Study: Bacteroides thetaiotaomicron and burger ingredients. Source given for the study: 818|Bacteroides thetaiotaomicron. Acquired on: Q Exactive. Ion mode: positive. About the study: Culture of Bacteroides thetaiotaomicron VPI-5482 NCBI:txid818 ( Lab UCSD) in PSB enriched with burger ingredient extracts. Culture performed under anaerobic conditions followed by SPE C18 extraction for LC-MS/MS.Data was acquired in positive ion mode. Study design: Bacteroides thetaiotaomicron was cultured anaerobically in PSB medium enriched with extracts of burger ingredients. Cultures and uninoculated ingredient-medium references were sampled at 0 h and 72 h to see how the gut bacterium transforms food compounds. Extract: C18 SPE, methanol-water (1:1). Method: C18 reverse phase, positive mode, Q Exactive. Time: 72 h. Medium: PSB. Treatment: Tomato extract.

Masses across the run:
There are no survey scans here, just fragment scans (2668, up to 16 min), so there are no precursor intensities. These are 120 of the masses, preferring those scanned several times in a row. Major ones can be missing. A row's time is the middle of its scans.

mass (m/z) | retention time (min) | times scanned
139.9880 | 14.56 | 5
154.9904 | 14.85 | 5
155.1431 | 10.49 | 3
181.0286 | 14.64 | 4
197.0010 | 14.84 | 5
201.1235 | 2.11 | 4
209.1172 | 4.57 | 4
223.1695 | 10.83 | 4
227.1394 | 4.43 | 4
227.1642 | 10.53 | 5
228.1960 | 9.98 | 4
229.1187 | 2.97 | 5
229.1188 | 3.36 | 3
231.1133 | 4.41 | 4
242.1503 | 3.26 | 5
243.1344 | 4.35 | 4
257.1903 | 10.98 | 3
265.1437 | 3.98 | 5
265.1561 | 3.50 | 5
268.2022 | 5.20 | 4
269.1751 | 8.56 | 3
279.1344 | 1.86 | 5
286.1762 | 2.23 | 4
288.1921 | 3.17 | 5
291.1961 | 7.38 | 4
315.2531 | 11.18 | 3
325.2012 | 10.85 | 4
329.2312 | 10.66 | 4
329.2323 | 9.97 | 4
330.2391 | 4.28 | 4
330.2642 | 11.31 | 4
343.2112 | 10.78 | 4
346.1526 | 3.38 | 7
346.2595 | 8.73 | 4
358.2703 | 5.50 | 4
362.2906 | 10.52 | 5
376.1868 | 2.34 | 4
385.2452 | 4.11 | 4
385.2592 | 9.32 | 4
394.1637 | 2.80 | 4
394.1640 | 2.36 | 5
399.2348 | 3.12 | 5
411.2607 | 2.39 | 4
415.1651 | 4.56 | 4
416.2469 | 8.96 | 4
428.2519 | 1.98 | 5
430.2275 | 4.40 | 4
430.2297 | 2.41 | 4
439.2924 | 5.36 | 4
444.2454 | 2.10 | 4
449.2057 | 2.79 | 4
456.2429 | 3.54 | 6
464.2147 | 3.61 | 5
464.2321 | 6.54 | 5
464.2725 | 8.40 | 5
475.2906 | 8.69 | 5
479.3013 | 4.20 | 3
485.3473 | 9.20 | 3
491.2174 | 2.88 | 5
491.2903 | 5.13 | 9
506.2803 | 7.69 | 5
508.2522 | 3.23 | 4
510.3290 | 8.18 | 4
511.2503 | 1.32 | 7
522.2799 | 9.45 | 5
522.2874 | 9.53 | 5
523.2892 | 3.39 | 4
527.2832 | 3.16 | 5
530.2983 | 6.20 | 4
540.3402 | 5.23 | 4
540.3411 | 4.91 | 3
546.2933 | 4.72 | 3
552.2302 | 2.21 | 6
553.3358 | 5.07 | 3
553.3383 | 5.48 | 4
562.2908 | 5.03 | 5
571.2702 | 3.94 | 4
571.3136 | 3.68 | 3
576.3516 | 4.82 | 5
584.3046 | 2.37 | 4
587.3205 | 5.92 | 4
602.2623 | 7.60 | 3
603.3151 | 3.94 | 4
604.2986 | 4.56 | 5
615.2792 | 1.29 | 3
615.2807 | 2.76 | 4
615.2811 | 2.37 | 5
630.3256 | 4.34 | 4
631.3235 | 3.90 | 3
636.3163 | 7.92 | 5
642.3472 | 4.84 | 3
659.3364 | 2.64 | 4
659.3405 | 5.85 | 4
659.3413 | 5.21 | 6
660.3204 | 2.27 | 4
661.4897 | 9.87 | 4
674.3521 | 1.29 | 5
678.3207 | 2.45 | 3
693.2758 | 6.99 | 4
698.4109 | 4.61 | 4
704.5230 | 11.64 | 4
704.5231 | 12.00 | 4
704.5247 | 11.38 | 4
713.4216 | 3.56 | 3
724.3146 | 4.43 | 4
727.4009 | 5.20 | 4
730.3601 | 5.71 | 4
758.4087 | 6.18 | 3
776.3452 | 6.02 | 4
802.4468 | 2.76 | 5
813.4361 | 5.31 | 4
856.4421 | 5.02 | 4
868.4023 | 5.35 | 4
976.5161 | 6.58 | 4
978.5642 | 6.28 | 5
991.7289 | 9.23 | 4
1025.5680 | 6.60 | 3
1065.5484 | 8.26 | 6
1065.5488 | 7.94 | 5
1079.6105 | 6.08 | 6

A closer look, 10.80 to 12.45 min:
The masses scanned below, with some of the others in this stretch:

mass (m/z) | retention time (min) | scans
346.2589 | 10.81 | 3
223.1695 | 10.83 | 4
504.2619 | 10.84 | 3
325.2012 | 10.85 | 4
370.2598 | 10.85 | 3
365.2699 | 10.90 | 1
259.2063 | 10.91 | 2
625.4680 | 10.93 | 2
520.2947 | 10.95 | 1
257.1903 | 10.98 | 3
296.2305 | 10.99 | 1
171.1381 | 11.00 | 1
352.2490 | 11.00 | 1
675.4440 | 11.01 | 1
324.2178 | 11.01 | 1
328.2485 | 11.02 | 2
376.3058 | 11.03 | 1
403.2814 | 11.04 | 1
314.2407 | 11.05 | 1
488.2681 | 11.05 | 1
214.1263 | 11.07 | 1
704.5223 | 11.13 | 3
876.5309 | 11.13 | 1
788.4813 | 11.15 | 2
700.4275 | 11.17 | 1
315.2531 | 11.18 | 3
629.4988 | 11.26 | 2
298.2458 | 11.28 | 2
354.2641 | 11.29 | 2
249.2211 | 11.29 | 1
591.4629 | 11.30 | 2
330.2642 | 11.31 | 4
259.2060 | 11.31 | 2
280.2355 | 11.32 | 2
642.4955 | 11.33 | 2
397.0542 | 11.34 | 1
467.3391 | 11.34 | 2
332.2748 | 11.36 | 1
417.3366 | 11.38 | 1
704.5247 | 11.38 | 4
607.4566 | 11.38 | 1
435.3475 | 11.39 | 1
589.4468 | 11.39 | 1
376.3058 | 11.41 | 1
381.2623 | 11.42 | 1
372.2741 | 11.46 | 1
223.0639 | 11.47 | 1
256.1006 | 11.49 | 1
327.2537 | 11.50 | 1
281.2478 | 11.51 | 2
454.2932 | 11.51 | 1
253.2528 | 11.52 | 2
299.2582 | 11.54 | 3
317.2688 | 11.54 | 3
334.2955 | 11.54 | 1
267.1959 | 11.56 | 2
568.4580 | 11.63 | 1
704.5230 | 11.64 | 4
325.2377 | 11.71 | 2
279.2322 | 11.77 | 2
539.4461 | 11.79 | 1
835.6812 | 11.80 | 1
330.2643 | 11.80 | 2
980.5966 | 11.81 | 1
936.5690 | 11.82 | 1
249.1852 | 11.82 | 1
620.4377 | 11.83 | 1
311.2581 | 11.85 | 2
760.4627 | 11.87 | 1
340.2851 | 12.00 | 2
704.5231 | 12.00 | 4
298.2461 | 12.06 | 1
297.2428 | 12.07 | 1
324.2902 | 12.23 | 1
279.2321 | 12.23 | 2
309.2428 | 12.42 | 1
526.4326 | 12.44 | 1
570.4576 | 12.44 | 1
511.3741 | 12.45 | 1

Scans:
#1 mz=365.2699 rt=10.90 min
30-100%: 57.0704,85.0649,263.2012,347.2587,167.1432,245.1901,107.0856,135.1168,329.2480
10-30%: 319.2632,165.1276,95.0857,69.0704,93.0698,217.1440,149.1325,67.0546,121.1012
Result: Composition C22H37O4+; not identified further.
Peak assignments:
  57.0704 = C4H9+
  67.0546 = C5H7+
  69.0704 = C5H9+
  85.0649 = C5H9O+
  93.0698 = C7H9+
  95.0857 = C7H11+
  107.0856 = C8H11+
  121.1012 = C9H13+
  135.1168 = C10H15+
  149.1325 = C11H17+
  165.1276 = C11H17O+
  167.1432 = C11H19O+
  217.1440 = C11H21O4+
  245.1901 = C17H25O+
  263.2012 = C17H27O2+
  319.2632 = C21H35O2+ (loss of CH2O2)
  329.2480 = C22H33O2+ (loss of 2 H2O)
  347.2587 = C22H35O3+ (loss of H2O)

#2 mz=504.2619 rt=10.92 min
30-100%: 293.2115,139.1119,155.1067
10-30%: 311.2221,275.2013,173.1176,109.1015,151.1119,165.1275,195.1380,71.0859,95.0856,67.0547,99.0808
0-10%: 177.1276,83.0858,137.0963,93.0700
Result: Fragments with one fitting formula: 173.1176 C9H17O3+, 165.1275 C11H17O+, 155.1067 C9H15O2+, 151.1119 C10H15O+, 139.1119 C9H15O+, 137.0963 C9H13O+, 109.1015 C8H13+, 99.0808 C6H11O+, 95.0856 C7H11+, 93.0700 C7H9+, 83.0858 C6H11+, 71.0859 C5H11+, 67.0547 C5H7+. Ranked ion formulas (unconfirmed): C24H42NO8S+, score 0.13. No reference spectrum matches.

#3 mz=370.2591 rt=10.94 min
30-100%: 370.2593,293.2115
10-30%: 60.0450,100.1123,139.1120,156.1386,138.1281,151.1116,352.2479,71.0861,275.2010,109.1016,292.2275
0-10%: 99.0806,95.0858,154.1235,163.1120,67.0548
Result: Composition C20H36NO5+; not identified further.
Peak assignments:
  60.0450 = C2H6NO+
  67.0548 = C5H7+
  71.0861 = C5H11+
  95.0858 = C7H11+
  99.0806 = C6H11O+
  100.1123 = C6H14N+
  109.1016 = C8H13+
  138.1281 = C9H16N+
  139.1120 = C9H15O+
  151.1116 = C10H15O+
  154.1235 = C9H16NO+
  156.1386 = C9H18NO+
  163.1120 = C11H15O+
  275.2010 = C18H27O2+
  292.2275 = C18H30NO2+ (loss of C2H6O3)
  293.2115 = C18H29O3+ (loss of C2H7NO2)
  352.2479 = C20H34NO4+ (loss of H2O)
  370.2593 = precursor

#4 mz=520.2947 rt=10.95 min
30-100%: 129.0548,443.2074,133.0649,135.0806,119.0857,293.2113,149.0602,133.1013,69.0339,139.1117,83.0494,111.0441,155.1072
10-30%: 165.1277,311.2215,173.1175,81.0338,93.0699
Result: Fragments with one fitting formula: 173.1175 C9H17O3+, 165.1277 C11H17O+, 155.1072 C9H15O2+, 139.1117 C9H15O+, 135.0806 C9H11O+, 133.1013 C10H13+, 129.0548 C6H9O3+, 119.0857 C9H11+, 111.0441 C6H7O2+, 93.0699 C7H9+, 83.0494 C5H7O+, 81.0338 C5H5O+, 69.0339 C4H5O+. No formula scored well. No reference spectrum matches.

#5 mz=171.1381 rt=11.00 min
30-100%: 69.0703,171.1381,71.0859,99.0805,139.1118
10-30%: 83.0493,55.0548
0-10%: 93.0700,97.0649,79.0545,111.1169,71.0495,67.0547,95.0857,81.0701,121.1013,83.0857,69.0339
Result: Composition C10H19O2+; not identified further.
Peak assignments:
  55.0548 = C4H7+
  67.0547 = C5H7+
  69.0703 = C5H9+
  71.0495 = C4H7O+
  71.0859 = C5H11+
  79.0545 = C6H7+
  81.0701 = C6H9+ (loss of C4H10O2)
  83.0493 = C5H7O+ (loss of C5H12O)
  93.0700 = C7H9+
  95.0857 = C7H11+ (loss of C3H8O2)
  97.0649 = C6H9O+ (loss of C4H10O)
  99.0805 = C6H11O+ (loss of C4H8O)
  111.1169 = C8H15+ (loss of C2H4O2)
  139.1118 = C9H15O+ (loss of CH4O)
  171.1381 = precursor

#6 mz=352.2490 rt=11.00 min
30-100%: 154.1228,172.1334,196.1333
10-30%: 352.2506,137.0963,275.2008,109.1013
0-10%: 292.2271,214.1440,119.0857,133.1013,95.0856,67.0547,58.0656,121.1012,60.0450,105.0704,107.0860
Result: Tentative composition C20H34NO4+. A better scan would help confirm this.
Peak assignments:
  58.0656 = C3H8N+
  60.0450 = C2H6NO+
  67.0547 = C5H7+
  95.0856 = C7H11+
  105.0704 = C8H9+
  107.0860 = C8H11+
  109.1013 = C8H13+
  119.0857 = C9H11+
  121.1012 = C9H13+
  133.1013 = C10H13+
  137.0963 = C9H13O+
  154.1228 = C9H16NO+
  172.1334 = C9H18NO2+
  196.1333 = C11H18NO2+
  214.1440 = C11H20NO3+
  275.2008 = C18H27O2+ (loss of C2H7NO2)
  292.2271 = C18H30NO2+ (loss of C2H4O2)
  352.2506 = precursor

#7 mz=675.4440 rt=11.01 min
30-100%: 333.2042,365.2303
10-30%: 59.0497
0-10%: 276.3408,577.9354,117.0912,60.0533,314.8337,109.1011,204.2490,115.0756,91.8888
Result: Ranked ion formulas (unconfirmed): C37H64NaO9+, score 0.52. The first would be C37H64O9 as [M+Na]+. If C37H64NaO9+: fragments: 365.2303 C19H34NaO5+, 333.2042 C18H30NaO4+, 59.0497 C3H7O+. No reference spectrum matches.

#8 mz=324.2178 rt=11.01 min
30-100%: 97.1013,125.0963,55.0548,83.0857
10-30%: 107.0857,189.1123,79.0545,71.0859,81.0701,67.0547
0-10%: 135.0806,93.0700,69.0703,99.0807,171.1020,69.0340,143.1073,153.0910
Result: Composition C18H30NO4+; not identified further. Likely class: Fatty Acyls.
Peak assignments:
  55.0548 = C4H7+
  67.0547 = C5H7+
  69.0340 = C4H5O+
  69.0703 = C5H9+
  71.0859 = C5H11+
  79.0545 = C6H7+
  81.0701 = C6H9+
  83.0857 = C6H11+
  93.0700 = C7H9+
  97.1013 = C7H13+
  99.0807 = C6H11O+
  107.0857 = C8H11+
  125.0963 = C8H13O+
  135.0806 = C9H11O+
  143.1073 = C8H15O2+
  153.0910 = C9H13O2+
  171.1020 = C9H15O3+
  189.1123 = C9H17O4+

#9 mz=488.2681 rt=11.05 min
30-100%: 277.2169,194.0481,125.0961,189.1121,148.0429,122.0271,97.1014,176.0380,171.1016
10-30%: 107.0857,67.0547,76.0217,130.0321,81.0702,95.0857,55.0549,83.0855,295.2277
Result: Ion C24H42NO7S+, likely [M+H]+ of C24H41NO7S; structure open.
Peak assignments:
  55.0549 = C4H7+
  67.0547 = C5H7+
  76.0217 = C2H6NS+
  81.0702 = C6H9+
  83.0855 = C6H11+
  95.0857 = C7H11+
  97.1014 = C7H13+
  107.0857 = C8H11+
  122.0271 = C3H8NO2S+
  125.0961 = C8H13O+
  130.0321 = C5H8NOS+
  148.0429 = C5H10NO2S+
  171.1016 = C9H15O3+
  176.0380 = C6H10NO3S+
  189.1121 = C9H17O4+
  194.0481 = C6H12NO4S+
  277.2169 = C18H29O2+
  295.2277 = C18H31O3+

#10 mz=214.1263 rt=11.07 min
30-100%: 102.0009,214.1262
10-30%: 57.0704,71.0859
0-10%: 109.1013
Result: Composition C11H20NOS+; not identified further.
Peak assignments:
  57.0704 = C4H9+
  71.0859 = C5H11+
  102.0009 = C3H4NOS+
  214.1262 = precursor

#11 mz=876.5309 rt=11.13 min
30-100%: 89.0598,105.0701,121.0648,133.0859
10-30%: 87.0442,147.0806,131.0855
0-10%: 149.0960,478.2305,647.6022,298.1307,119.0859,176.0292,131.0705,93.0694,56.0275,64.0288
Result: Ion C44H78NO16+, likely [M+NH4]+ of C44H74O16; structure open.
Peak assignments:
  87.0442 = C4H7O2+
  89.0598 = C4H9O2+
  93.0694 = C7H9+
  105.0701 = C8H9+
  119.0859 = C9H11+
  121.0648 = C8H9O+
  131.0705 = C6H11O3+
  131.0855 = C10H11+
  133.0859 = C6H13O3+
  147.0806 = C10H11O+
  149.0960 = C10H13O+
  478.2305 = C21H36NO11+

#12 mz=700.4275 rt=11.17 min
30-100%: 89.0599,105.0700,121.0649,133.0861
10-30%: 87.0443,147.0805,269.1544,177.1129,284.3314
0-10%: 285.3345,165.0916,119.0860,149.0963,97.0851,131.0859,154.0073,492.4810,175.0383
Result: Ion C36H62NO12+, likely [M+NH4]+ of C36H58O12; structure open.
Peak assignments:
  87.0443 = C4H7O2+
  89.0599 = C4H9O2+
  105.0700 = C8H9+
  119.0860 = C9H11+
  121.0649 = C8H9O+
  131.0859 = C10H11+
  133.0861 = C6H13O3+
  147.0805 = C10H11O+
  149.0963 = C10H13O+
  165.0916 = C10H13O2+
  175.0383 = C10H7O3+
  177.1129 = C8H17O4+
  269.1544 = C18H21O2+
  284.3314 = C19H42N+

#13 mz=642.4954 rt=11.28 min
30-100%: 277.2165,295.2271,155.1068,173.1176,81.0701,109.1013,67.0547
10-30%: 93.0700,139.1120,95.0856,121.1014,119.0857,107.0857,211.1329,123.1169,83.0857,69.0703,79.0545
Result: Tentatively the lipid FA 18:2;O2 (C18H32O4, [2M+NH4]+). This ion alone may not settle the call.
Peak assignments:
  67.0547 = C5H7+
  69.0703 = C5H9+
  79.0545 = C6H7+
  81.0701 = C6H9+
  83.0857 = C6H11+
  93.0700 = C7H9+
  95.0856 = C7H11+
  107.0857 = C8H11+
  109.1013 = C8H13+
  119.0857 = C9H11+
  121.1014 = C9H13+
  123.1169 = C9H15+
  139.1120 = C9H15O+
  155.1068 = C9H15O2+
  173.1176 = C9H17O3+
  211.1329 = C12H19O3+
  277.2165 = C18H29O2+
  295.2271 = C18H31O3+

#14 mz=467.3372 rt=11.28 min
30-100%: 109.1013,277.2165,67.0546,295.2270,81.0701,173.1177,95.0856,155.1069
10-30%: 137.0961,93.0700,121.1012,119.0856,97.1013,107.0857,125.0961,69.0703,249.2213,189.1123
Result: Tentative composition C27H47O6+.
Peak assignments:
  67.0546 = C5H7+
  69.0703 = C5H9+
  81.0701 = C6H9+
  93.0700 = C7H9+
  95.0856 = C7H11+
  97.1013 = C7H13+
  107.0857 = C8H11+
  109.1013 = C8H13+
  119.0856 = C9H11+
  121.1012 = C9H13+
  125.0961 = C8H13O+
  137.0961 = C9H13O+
  155.1069 = C9H15O2+
  173.1177 = C9H17O3+
  189.1123 = C9H17O4+
  249.2213 = C17H29O+
  277.2165 = C18H29O2+
  295.2270 = C18H31O3+

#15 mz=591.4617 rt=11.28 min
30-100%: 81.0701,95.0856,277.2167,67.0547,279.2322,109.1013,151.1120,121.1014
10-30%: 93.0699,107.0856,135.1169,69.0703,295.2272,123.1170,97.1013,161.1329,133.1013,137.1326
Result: Composition C36H63O6+; not identified further.
Peak assignments:
  67.0547 = C5H7+
  69.0703 = C5H9+
  81.0701 = C6H9+
  93.0699 = C7H9+
  95.0856 = C7H11+
  97.1013 = C7H13+
  107.0856 = C8H11+
  109.1013 = C8H13+
  121.1014 = C9H13+
  123.1170 = C9H15+
  133.1013 = C10H13+
  135.1169 = C10H15+
  137.1326 = C10H17+
  151.1120 = C10H15O+
  161.1329 = C12H17+
  277.2167 = C18H29O2+
  279.2322 = C18H31O2+
  295.2272 = C18H31O3+

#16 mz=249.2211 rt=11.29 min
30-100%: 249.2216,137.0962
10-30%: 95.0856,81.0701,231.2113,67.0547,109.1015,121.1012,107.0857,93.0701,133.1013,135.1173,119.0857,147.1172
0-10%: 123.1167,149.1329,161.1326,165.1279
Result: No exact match. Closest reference: b-Caryophyllene oxide, C=C1CCC2OC2(C)CCC2C1CC2(C)C ([M+H]+ 221.1900), shifted by +28.0313 (+C2H4). 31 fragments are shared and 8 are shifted. So [M+H]+ of C17H28O.
Peak assignments:
  67.0547 = C5H7+
  81.0701 = C6H9+
  93.0701 = C7H9+
  95.0856 = C7H11+
  107.0857 = C8H11+
  109.1015 = C8H13+
  119.0857 = C9H11+
  121.1012 = C9H13+
  123.1167 = C9H15+
  133.1013 = C10H13+
  135.1173 = C10H15+
  137.0962 = C9H13O+
  147.1172 = C11H15+
  149.1329 = C11H17+
  161.1326 = C12H17+ (loss of C5H12O)
  165.1279 = C11H17O+ (loss of C6H12)
  231.2113 = C17H27+ (loss of H2O)
  249.2216 = precursor

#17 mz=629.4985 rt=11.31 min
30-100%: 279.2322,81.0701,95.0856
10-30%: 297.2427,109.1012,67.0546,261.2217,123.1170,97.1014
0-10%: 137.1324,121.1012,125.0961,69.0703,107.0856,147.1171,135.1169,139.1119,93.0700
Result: Composition C36H69O8+; not identified further.
Peak assignments:
  67.0546 = C5H7+
  69.0703 = C5H9+
  81.0701 = C6H9+
  93.0700 = C7H9+
  95.0856 = C7H11+
  97.1014 = C7H13+
  107.0856 = C8H11+
  109.1012 = C8H13+
  121.1012 = C9H13+
  123.1170 = C9H15+
  125.0961 = C8H13O+
  135.1169 = C10H15+
  137.1324 = C10H17+
  139.1119 = C9H15O+
  147.1171 = C11H15+
  261.2217 = C18H29O+
  279.2322 = C18H31O2+
  297.2427 = C18H33O3+

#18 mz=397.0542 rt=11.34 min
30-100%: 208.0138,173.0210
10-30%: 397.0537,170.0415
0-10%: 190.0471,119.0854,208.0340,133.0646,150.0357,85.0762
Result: [M+H]+ of Fluopyram (C16H11ClF6N2O); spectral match. O=C(NCCc1ncc(C(F)(F)F)cc1Cl)c1ccccc1C(F)(F)F.
Peak assignments:
  150.0357 = C8H5FNO+
  170.0415 = C8H6F2NO+
  173.0210 = C8H4F3O+ (piece *C(=O)c1ccccc1C(F)(F)F)
  208.0138 = C8H6ClF3N+ (piece *CCc1ncc(C(F)(F)F)cc1Cl)
  397.0537 = precursor

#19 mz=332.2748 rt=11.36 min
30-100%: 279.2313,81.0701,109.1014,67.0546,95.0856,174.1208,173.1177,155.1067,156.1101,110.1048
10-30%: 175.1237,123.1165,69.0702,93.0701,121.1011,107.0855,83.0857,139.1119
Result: Fragments with one fitting formula: 123.1165 C9H15+, 121.1011 C9H13+, 109.1014 C8H13+, 107.0855 C8H11+, 95.0856 C7H11+, 93.0701 C7H9+, 83.0857 C6H11+, 81.0701 C6H9+, 69.0702 C5H9+, 67.0546 C5H7+. No formula scored well. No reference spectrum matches.

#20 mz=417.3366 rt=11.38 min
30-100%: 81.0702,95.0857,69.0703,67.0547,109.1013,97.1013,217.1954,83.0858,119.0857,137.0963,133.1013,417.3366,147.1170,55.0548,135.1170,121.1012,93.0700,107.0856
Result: Composition C27H45O3+; not identified further.
Peak assignments:
  55.0548 = C4H7+
  67.0547 = C5H7+
  69.0703 = C5H9+
  81.0702 = C6H9+
  83.0858 = C6H11+
  93.0700 = C7H9+
  95.0857 = C7H11+
  97.1013 = C7H13+
  107.0856 = C8H11+
  109.1013 = C8H13+
  119.0857 = C9H11+
  121.1012 = C9H13+
  133.1013 = C10H13+
  135.1170 = C10H15+
  137.0963 = C9H13O+
  147.1170 = C11H15+
  217.1954 = C16H25+
  417.3366 = precursor

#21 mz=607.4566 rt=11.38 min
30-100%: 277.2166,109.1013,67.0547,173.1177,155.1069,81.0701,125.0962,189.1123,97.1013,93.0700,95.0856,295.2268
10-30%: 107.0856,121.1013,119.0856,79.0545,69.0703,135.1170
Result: Tentative composition C36H63O7+. This ion alone may not settle the call.
Peak assignments:
  67.0547 = C5H7+
  69.0703 = C5H9+
  79.0545 = C6H7+
  81.0701 = C6H9+
  93.0700 = C7H9+
  95.0856 = C7H11+
  97.1013 = C7H13+
  107.0856 = C8H11+
  109.1013 = C8H13+
  119.0856 = C9H11+
  121.1013 = C9H13+
  125.0962 = C8H13O+
  135.1170 = C10H15+
  155.1069 = C9H15O2+
  173.1177 = C9H17O3+
  189.1123 = C9H17O4+
  277.2166 = C18H29O2+
  295.2268 = C18H31O3+

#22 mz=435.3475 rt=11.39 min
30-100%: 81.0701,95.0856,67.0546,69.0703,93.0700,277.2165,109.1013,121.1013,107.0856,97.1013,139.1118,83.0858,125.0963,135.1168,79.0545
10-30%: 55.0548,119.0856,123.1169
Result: Composition C27H47O4+; not identified further.
Peak assignments:
  55.0548 = C4H7+
  67.0546 = C5H7+
  69.0703 = C5H9+
  79.0545 = C6H7+
  81.0701 = C6H9+
  83.0858 = C6H11+
  93.0700 = C7H9+
  95.0856 = C7H11+
  97.1013 = C7H13+
  107.0856 = C8H11+
  109.1013 = C8H13+
  119.0856 = C9H11+
  121.1013 = C9H13+
  123.1169 = C9H15+
  125.0963 = C8H13O+
  135.1168 = C10H15+
  139.1118 = C9H15O+
  277.2165 = C18H29O2+

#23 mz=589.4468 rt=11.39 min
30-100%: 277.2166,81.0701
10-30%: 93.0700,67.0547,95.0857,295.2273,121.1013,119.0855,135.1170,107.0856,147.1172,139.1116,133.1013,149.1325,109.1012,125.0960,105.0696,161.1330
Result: Composition C36H61O6+; not identified further.
Peak assignments:
  67.0547 = C5H7+
  81.0701 = C6H9+
  93.0700 = C7H9+
  95.0857 = C7H11+
  105.0696 = C8H9+
  107.0856 = C8H11+
  109.1012 = C8H13+
  119.0855 = C9H11+
  121.1013 = C9H13+
  125.0960 = C8H13O+
  133.1013 = C10H13+
  135.1170 = C10H15+
  139.1116 = C9H15O+
  147.1172 = C11H15+
  149.1325 = C11H17+
  161.1330 = C12H17+
  277.2166 = C18H29O2+
  295.2273 = C18H31O3+

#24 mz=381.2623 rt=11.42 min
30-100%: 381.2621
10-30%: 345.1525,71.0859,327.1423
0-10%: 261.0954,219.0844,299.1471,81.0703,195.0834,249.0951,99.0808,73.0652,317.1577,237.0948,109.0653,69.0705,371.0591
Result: Tentative composition C20H38NaO5+. This ion alone may not settle the call.

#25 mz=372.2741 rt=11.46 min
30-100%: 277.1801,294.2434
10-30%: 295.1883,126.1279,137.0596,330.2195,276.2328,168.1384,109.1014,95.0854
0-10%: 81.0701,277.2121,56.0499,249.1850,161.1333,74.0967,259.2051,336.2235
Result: Fragments with one fitting formula: 168.1384 C10H18NO+, 161.1333 C12H17+, 126.1279 C8H16N+, 109.1014 C8H13+, 95.0854 C7H11+, 81.0701 C6H9+, 74.0967 C4H12N+, 56.0499 C3H6N+. Ranked ion formulas (unconfirmed): C20H38NO5+, score 0.32. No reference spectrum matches.

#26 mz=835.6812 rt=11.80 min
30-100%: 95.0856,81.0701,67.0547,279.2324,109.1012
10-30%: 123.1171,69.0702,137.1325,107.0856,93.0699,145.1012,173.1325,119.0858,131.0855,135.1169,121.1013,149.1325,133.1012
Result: Fragments with one fitting formula: 173.1325 C13H17+, 149.1325 C11H17+, 145.1012 C11H13+, 137.1325 C10H17+, 135.1169 C10H15+, 133.1012 C10H13+, 131.0855 C10H11+, 123.1171 C9H15+, 121.1013 C9H13+, 119.0858 C9H11+, 109.1012 C8H13+, 107.0856 C8H11+, 95.0856 C7H11+, 93.0699 C7H9+, 81.0701 C6H9+, 69.0702 C5H9+, 67.0547 C5H7+. No formula scored well. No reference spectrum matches.

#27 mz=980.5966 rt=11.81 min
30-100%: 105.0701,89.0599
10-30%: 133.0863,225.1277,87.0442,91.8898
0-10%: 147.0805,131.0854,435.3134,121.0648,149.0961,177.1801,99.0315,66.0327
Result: Fragments with one fitting formula: 149.0961 C10H13O+, 133.0863 C6H13O3+, 131.0854 C10H11+, 121.0648 C8H9O+, 105.0701 C8H9+, 89.0599 C4H9O2+, 87.0442 C4H7O2+. Often a marker: 133.0863 (polyethylene glycol unit), 89.0599 (polyethylene glycol unit); isomers are possible. No formula scored well. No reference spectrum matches.

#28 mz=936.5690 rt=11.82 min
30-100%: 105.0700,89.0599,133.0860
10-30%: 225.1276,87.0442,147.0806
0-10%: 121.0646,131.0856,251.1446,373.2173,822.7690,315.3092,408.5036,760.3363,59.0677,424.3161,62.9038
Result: Tentative composition C50H82NO15+.
Peak assignments:
  87.0442 = C4H7O2+
  89.0599 = C4H9O2+
  105.0700 = C8H9+
  121.0646 = C8H9O+
  131.0856 = C10H11+
  133.0860 = C6H13O3+
  147.0806 = C10H11O+
  225.1276 = C16H17O+

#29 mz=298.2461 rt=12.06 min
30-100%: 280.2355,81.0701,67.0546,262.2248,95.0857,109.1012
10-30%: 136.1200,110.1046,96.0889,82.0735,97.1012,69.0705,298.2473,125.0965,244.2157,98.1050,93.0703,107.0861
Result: Composition C18H33O3+; not identified further. The selected precursor is its M+1 isotope peak.

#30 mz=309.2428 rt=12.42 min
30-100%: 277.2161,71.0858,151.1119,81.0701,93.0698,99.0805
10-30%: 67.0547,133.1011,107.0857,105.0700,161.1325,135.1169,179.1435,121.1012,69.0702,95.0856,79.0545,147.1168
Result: Probably FA 18:3;O methyl ester, C19H32O3, as [M+H]+.
Peak assignments:
  67.0547 = C5H7+
  69.0702 = C5H9+
  71.0858 = C5H11+
  79.0545 = C6H7+
  81.0701 = C6H9+
  93.0698 = C7H9+
  95.0856 = C7H11+
  99.0805 = C6H11O+
  105.0700 = C8H9+
  107.0857 = C8H11+
  121.1012 = C9H13+
  133.1011 = C10H13+
  135.1169 = C10H15+
  147.1168 = C11H15+
  151.1119 = C10H15O+
  161.1325 = C12H17+
  179.1435 = C12H19O+
  277.2161 = C18H29O2+ (loss of CH4O)

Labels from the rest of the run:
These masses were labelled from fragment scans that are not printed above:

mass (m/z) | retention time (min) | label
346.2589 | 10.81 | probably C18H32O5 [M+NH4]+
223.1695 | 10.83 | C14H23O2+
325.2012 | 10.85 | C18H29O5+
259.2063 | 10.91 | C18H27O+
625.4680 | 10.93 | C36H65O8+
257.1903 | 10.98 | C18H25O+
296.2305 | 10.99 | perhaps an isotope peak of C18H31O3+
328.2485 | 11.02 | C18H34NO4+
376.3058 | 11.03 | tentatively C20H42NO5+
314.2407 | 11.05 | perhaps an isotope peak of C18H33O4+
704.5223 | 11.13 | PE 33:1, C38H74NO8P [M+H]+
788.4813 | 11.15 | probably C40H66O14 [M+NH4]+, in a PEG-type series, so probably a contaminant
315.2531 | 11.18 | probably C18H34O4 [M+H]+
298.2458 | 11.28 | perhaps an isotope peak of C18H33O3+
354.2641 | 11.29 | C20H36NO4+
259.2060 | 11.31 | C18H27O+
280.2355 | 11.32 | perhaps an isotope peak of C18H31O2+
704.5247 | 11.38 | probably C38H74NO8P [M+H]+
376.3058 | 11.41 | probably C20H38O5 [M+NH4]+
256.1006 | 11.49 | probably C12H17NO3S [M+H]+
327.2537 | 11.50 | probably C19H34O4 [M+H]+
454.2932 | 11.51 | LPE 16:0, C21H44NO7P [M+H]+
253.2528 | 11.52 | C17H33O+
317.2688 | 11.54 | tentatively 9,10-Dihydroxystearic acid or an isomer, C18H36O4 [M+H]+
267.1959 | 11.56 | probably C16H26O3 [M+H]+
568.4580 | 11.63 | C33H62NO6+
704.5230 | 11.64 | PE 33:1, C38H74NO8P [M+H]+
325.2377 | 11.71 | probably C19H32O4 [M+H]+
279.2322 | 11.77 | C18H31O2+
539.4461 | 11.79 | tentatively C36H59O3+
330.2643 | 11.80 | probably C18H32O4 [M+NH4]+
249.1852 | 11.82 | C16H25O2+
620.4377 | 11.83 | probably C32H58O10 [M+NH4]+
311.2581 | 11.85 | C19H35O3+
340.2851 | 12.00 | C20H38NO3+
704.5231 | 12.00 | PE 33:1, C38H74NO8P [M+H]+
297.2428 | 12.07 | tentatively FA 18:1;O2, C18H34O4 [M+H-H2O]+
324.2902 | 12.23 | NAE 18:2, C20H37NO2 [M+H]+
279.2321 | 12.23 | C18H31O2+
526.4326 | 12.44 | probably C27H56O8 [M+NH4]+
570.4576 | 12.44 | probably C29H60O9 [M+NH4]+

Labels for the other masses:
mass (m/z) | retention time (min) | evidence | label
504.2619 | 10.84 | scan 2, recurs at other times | not assigned (perhaps background, or a peak's tail)
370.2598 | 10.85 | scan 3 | C20H36NO5+
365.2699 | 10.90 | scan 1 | C22H37O4+
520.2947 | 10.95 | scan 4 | not assigned
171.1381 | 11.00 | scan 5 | C10H19O2+
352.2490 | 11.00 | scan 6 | tentatively C20H34NO4+
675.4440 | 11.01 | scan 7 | not assigned
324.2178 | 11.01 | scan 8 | C18H30NO4+
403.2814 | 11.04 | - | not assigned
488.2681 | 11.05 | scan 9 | probably C24H41NO7S [M+H]+
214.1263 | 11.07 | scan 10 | C11H20NOS+
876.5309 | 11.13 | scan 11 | probably C44H74O16 [M+NH4]+, in a PEG-type series, so probably a contaminant
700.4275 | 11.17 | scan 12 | probably C36H58O12 [M+NH4]+, in a PEG-type series, so probably a contaminant
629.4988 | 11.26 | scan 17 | C36H69O8+
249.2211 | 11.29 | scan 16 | probably C17H28O [M+H]+
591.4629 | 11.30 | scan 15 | C36H63O6+
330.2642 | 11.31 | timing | probably [M+NH4]+ of the molecule that gives 642.4955 (tentatively FA 18:2;O2)
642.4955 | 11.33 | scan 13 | tentatively FA 18:2;O2, C18H32O4 [2M+NH4]+
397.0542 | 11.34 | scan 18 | putatively Fluopyram, C16H11ClF6N2O [M+H]+
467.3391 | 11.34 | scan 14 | tentatively C27H47O6+
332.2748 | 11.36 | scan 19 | not assigned
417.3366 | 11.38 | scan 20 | C27H45O3+
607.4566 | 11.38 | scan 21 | tentatively C36H63O7+
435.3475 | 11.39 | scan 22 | C27H47O4+
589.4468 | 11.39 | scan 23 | C36H61O6+
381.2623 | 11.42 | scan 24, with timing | probably [M+Na]+ of the molecule that gives 376.3058 (C20H38O5)
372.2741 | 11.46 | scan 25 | not assigned
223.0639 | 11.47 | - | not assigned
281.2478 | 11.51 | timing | probably [M+H-2H2O]+ of the molecule that gives 317.2688 (tentatively 9,10-Dihydroxystearic acid or an isomer)
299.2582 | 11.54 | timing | probably [M+H-H2O]+ of the molecule that gives 317.2688 (tentatively 9,10-Dihydroxystearic acid or an isomer)
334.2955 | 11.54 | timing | probably [M+NH4]+ of the molecule that gives 317.2688 (tentatively 9,10-Dihydroxystearic acid or an isomer)
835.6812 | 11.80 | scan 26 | not assigned
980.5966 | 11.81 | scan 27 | not assigned
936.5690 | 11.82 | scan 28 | tentatively C50H82NO15+
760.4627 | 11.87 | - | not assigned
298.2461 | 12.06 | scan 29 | perhaps an isotope peak of C18H33O3+
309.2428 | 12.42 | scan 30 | likely FA 18:3;O methyl ester, C19H32O3 [M+H]+
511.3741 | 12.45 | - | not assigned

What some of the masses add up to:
- At 11.33 min, 2 masses probably come from one molecule, tentatively FA 18:2;O2 (C18H32O4): 642.4955 [2M+NH4]+ and 330.2642 [M+NH4]+.
- At 11.41 min, 2 masses probably come from one molecule, C20H38O5: 376.3058 [M+NH4]+ and 381.2623 [M+Na]+.
- At 11.54 min, 4 masses probably come from one molecule, tentatively 9,10-Dihydroxystearic acid or an isomer (C18H36O4): 317.2688 [M+H]+, 334.2955 [M+NH4]+, 299.2582 [M+H-H2O]+ and 281.2478 [M+H-2H2O]+.